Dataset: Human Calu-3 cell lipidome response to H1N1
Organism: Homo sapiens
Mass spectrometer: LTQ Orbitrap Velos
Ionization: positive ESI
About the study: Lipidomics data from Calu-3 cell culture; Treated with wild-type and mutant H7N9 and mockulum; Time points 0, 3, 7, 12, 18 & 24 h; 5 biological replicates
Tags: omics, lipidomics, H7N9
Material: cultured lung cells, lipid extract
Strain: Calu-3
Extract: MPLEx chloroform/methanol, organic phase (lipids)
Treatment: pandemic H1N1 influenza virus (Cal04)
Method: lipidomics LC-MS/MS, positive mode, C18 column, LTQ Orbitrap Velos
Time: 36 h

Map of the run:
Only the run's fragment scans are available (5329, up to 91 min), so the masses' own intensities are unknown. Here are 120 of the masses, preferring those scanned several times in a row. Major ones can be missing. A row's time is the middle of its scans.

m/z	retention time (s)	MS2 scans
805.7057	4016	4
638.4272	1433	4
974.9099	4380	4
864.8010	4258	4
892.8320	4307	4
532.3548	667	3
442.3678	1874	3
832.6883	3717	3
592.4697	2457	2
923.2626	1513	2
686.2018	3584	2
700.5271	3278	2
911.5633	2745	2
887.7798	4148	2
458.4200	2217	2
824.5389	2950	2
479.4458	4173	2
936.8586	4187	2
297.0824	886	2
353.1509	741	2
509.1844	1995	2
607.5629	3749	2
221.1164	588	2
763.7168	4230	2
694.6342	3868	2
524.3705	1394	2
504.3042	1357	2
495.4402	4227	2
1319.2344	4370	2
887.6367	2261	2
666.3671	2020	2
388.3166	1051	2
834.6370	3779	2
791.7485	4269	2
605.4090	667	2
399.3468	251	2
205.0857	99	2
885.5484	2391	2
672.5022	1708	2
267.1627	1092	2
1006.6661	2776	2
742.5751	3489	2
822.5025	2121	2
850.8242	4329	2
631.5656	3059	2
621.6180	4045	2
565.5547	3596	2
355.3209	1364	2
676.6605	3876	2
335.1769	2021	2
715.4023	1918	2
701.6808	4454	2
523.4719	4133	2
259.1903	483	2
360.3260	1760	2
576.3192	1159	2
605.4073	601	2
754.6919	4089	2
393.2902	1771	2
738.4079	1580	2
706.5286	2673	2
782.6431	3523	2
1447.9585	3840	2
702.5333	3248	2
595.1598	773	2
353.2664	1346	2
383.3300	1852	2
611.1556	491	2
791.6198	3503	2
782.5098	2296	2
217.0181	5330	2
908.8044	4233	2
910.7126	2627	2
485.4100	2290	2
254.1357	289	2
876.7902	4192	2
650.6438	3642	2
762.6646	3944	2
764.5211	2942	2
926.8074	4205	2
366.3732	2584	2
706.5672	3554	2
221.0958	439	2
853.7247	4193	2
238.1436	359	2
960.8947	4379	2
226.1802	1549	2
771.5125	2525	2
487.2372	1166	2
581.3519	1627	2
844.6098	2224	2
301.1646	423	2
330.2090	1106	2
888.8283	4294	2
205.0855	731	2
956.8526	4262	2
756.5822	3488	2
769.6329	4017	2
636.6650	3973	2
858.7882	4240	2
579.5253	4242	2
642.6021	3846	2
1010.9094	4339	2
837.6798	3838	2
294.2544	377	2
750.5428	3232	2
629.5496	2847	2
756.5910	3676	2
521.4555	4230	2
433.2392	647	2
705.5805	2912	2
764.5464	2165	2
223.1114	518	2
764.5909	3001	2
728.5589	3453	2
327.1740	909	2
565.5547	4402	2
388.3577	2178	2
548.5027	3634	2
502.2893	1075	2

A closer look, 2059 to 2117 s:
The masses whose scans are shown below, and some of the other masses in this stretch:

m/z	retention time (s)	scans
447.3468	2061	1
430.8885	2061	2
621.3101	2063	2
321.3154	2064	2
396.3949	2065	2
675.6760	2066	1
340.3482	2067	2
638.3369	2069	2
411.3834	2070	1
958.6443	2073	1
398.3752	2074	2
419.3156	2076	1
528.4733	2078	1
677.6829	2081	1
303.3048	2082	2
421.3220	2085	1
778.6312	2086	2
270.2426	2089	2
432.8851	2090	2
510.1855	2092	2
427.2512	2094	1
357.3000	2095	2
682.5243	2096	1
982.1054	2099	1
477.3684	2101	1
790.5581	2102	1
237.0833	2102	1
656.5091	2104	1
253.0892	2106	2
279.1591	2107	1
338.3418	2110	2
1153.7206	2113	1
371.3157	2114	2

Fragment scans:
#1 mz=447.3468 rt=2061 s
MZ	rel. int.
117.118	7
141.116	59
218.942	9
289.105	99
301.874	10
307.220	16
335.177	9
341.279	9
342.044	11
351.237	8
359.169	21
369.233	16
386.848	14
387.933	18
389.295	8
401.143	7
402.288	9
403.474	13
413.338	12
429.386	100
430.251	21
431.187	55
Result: Best ion formula, uncertain: C28H47O4+. A better scan would help confirm this. Much of the strong signal is not assigned to this ion.

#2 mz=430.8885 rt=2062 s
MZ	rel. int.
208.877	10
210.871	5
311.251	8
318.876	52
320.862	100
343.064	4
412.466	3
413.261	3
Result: Likely inorganic or metal-containing ion. A better scan would help confirm this.

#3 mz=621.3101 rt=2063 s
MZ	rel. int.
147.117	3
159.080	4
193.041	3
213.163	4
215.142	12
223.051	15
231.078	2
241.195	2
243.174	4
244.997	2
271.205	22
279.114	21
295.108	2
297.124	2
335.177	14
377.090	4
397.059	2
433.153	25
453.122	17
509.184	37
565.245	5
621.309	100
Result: C33H51O7P2+; most likely C33H50O7P2 as [M+H]+. No structure assigned. Likely class: Benzene and substituted derivatives.
Fragment ions: 147.117 = C11H15+; 159.080 = C11H11O+; 213.163 = C16H21+; 215.142 = C15H19O+; 223.051 = C11H12O3P+; 231.078 = C10H16O4P+; 241.195 = C18H25+; 243.174 = C17H23O+; 244.997 = C5H11O7P2+; 271.205 = C19H27O+; 279.114 = C15H20O3P+; 295.108 = C15H20O4P+; 297.124 = C15H22O4P+; 335.177 = C19H28O3P+; 377.090 = C15H23O7P2+; 397.059 = C17H19O7P2+; 433.153 = C19H31O7P2+; 453.122 = C21H27O7P2+; 509.184 = C25H35O7P2+; 565.245 = C29H43O7P2+; 621.309 = C33H51O7P2+ (precursor)

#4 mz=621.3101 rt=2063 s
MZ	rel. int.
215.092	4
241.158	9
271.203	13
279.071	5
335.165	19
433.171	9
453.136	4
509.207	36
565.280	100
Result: Composition C33H51O7P2+; not identified further. A better scan would help confirm this.

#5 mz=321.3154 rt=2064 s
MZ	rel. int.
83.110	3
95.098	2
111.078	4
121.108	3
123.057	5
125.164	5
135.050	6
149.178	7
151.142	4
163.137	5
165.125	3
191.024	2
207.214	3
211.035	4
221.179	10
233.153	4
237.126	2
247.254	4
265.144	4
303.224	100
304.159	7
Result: Composition C22H41O+; not identified further. A better scan would help confirm this. Much of the strong signal is not assigned to this ion.

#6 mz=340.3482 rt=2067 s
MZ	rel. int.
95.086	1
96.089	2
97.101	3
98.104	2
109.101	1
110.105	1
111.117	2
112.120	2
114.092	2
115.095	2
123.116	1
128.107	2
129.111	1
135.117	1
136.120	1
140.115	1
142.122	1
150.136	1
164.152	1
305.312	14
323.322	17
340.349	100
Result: Neutral losses: NH3 to 323.322, H2O + NH3 to 305.312. Fragments with one fitting formula: 135.117 C10H15+, 128.107 C7H14NO+, 123.116 C9H15+, 114.092 C6H12NO+, 111.117 C8H15+, 109.101 C8H13+, 97.101 C7H13+, 95.086 C7H11+.

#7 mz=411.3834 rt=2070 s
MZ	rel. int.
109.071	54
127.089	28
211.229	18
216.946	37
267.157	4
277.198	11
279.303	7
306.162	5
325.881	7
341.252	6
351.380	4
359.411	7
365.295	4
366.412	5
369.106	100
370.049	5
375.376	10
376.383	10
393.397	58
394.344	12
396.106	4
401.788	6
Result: Best ion formula, uncertain: C26H51O3+. A better scan would help confirm this. Much of the strong signal is not assigned to this ion.

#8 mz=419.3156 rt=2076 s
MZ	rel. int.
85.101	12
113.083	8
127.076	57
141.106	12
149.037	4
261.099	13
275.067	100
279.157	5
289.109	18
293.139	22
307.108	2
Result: Fragments with one fitting formula: 127.076 C7H11O2+, 85.101 C6H13+.

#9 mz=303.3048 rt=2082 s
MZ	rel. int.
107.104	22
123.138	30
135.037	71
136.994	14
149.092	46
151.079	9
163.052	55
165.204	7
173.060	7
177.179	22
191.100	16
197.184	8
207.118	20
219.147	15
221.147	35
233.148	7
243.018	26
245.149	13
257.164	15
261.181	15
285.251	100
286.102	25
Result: Composition C22H39+; not identified further. A better scan would help confirm this. Much of the strong signal is not assigned to this ion.

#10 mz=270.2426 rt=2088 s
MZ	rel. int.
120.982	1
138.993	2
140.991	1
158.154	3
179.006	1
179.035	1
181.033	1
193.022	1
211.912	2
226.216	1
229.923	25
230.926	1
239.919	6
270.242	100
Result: Best ion formula, uncertain: C16H32NO2+. A better scan would help confirm this.

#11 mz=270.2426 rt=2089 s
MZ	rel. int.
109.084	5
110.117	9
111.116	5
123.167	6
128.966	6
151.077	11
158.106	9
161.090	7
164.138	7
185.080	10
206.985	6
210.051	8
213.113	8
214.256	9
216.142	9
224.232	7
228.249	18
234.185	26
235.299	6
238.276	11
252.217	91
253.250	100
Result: Best ion formula, uncertain: C16H32NO2+.

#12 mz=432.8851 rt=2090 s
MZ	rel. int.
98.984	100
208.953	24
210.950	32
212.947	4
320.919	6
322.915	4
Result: Likely inorganic or metal-containing ion.

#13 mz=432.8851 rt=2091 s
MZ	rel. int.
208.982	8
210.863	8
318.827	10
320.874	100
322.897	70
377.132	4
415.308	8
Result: Likely inorganic or metal-containing ion.

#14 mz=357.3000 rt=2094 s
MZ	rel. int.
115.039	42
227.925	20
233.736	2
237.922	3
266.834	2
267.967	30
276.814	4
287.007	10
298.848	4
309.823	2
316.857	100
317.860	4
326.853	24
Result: Best ion formula, uncertain: C21H41O4+. Much of the strong signal is not assigned to this ion.

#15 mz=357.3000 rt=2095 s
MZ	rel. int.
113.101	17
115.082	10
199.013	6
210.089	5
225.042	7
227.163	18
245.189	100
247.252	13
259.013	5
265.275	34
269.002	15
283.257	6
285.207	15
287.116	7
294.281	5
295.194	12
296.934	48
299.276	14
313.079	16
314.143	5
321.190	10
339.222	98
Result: Best ion formula, uncertain: C21H41O4+.

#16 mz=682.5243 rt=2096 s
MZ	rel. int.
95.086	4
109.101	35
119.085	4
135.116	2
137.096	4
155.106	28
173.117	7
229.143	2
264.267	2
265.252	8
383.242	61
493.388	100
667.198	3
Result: Best ion formula, uncertain: C39H72NO8+.
Fragment ions: 109.101 = C8H13+; 119.085 = C9H11+; 137.096 = C9H13O+; 155.106 = C9H15O2+; 173.117 = C9H17O3+; 265.252 = C18H33O+; 383.242 = C21H35O6+; 493.388 = C30H53O5+

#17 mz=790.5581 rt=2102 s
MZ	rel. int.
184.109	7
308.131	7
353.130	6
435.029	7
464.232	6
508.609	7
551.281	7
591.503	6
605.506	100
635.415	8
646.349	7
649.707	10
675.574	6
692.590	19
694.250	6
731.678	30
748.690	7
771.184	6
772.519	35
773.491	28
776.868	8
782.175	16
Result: Best ion formula, uncertain: C42H81NO10P+.

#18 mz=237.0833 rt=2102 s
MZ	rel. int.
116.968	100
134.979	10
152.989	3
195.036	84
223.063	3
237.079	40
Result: Likely inorganic or metal-containing ion.

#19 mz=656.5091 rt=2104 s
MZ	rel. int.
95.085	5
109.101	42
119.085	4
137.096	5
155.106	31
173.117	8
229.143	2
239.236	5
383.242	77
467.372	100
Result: Best ion formula, uncertain: C37H70NO8+.
Fragment ions: 95.085 = C7H11+; 109.101 = C8H13+; 119.085 = C9H11+; 137.096 = C9H13O+; 155.106 = C9H15O2+; 173.117 = C9H17O3+; 239.236 = C16H31O+; 383.242 = C21H35O6+; 467.372 = C28H51O5+

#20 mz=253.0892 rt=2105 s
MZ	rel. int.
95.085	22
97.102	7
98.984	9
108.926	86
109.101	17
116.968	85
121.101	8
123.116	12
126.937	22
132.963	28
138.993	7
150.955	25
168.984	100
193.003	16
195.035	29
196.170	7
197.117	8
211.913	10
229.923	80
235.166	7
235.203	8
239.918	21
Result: Fragments with one fitting formula: 123.116 C9H15+, 121.101 C9H13+, 109.101 C8H13+, 97.102 C7H13+, 95.085 C7H11+.

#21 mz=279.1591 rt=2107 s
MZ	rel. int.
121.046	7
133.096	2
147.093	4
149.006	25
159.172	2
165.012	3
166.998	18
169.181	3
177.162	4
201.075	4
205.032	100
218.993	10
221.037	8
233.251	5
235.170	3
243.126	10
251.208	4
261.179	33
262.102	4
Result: Composition C16H23O4+; not identified further. A better scan would help confirm this. Much of the strong signal is not assigned to this ion.

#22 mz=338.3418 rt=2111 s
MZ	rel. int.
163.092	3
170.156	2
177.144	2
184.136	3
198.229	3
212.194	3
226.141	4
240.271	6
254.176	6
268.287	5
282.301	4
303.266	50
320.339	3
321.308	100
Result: Composition C22H44NO+; not identified further. A better scan would help confirm this. Much of the strong signal is not assigned to this ion.

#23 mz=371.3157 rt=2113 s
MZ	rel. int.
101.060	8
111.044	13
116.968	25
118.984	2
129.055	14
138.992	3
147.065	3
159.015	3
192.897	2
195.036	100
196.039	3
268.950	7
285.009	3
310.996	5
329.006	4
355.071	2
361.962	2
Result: Composition C22H43O4+; not identified further. Much of the strong signal is not assigned to this ion.

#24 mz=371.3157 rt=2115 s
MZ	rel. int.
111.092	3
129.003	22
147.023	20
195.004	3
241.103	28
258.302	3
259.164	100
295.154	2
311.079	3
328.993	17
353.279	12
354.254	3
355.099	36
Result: Composition C22H43O4+; not identified further. A better scan would help confirm this. Much of the strong signal is not assigned to this ion.

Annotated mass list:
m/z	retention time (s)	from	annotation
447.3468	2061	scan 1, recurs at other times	tentatively C28H47O4+ (the spectrum may be mixed) (perhaps background, or a peak's tail)
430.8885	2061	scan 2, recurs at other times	probably an inorganic or metal-containing ion (perhaps background, or a peak's tail)
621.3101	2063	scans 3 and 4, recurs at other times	probably C33H50O7P2 [M+H]+ (perhaps background, or a peak's tail)
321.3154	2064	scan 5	probably C22H41O+ (the spectrum may be mixed)
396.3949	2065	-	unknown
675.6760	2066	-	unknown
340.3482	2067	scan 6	unknown
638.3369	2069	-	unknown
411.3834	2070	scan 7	tentatively C26H51O3+ (the spectrum may be mixed)
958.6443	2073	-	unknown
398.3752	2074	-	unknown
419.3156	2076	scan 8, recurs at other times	unknown (perhaps background, or a peak's tail)
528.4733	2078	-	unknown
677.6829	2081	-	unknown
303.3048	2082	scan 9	probably C22H39+ (the spectrum may be mixed)
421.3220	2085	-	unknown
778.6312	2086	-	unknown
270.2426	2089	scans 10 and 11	tentatively C16H32NO2+
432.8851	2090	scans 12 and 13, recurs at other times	probably an inorganic or metal-containing ion (perhaps background, or a peak's tail)
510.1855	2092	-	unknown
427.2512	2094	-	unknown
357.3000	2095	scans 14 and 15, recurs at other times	tentatively C21H41O4+ (the spectrum may be mixed) (perhaps background, or a peak's tail)
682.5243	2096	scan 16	tentatively C39H72NO8+
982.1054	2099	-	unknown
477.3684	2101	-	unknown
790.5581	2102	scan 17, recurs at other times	tentatively C42H81NO10P+ (perhaps background, or a peak's tail)
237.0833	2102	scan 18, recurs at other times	probably an inorganic or metal-containing ion (perhaps background, or a peak's tail)
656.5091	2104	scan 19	tentatively C37H70NO8+
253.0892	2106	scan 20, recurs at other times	unknown (perhaps background, or a peak's tail)
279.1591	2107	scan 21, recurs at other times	probably C16H23O4+ (the spectrum may be mixed) (perhaps background, or a peak's tail)
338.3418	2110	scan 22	probably C22H44NO+ (the spectrum may be mixed)
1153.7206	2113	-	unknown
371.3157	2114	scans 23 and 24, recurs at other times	probably C22H43O4+ (the spectrum may be mixed) (perhaps background, or a peak's tail)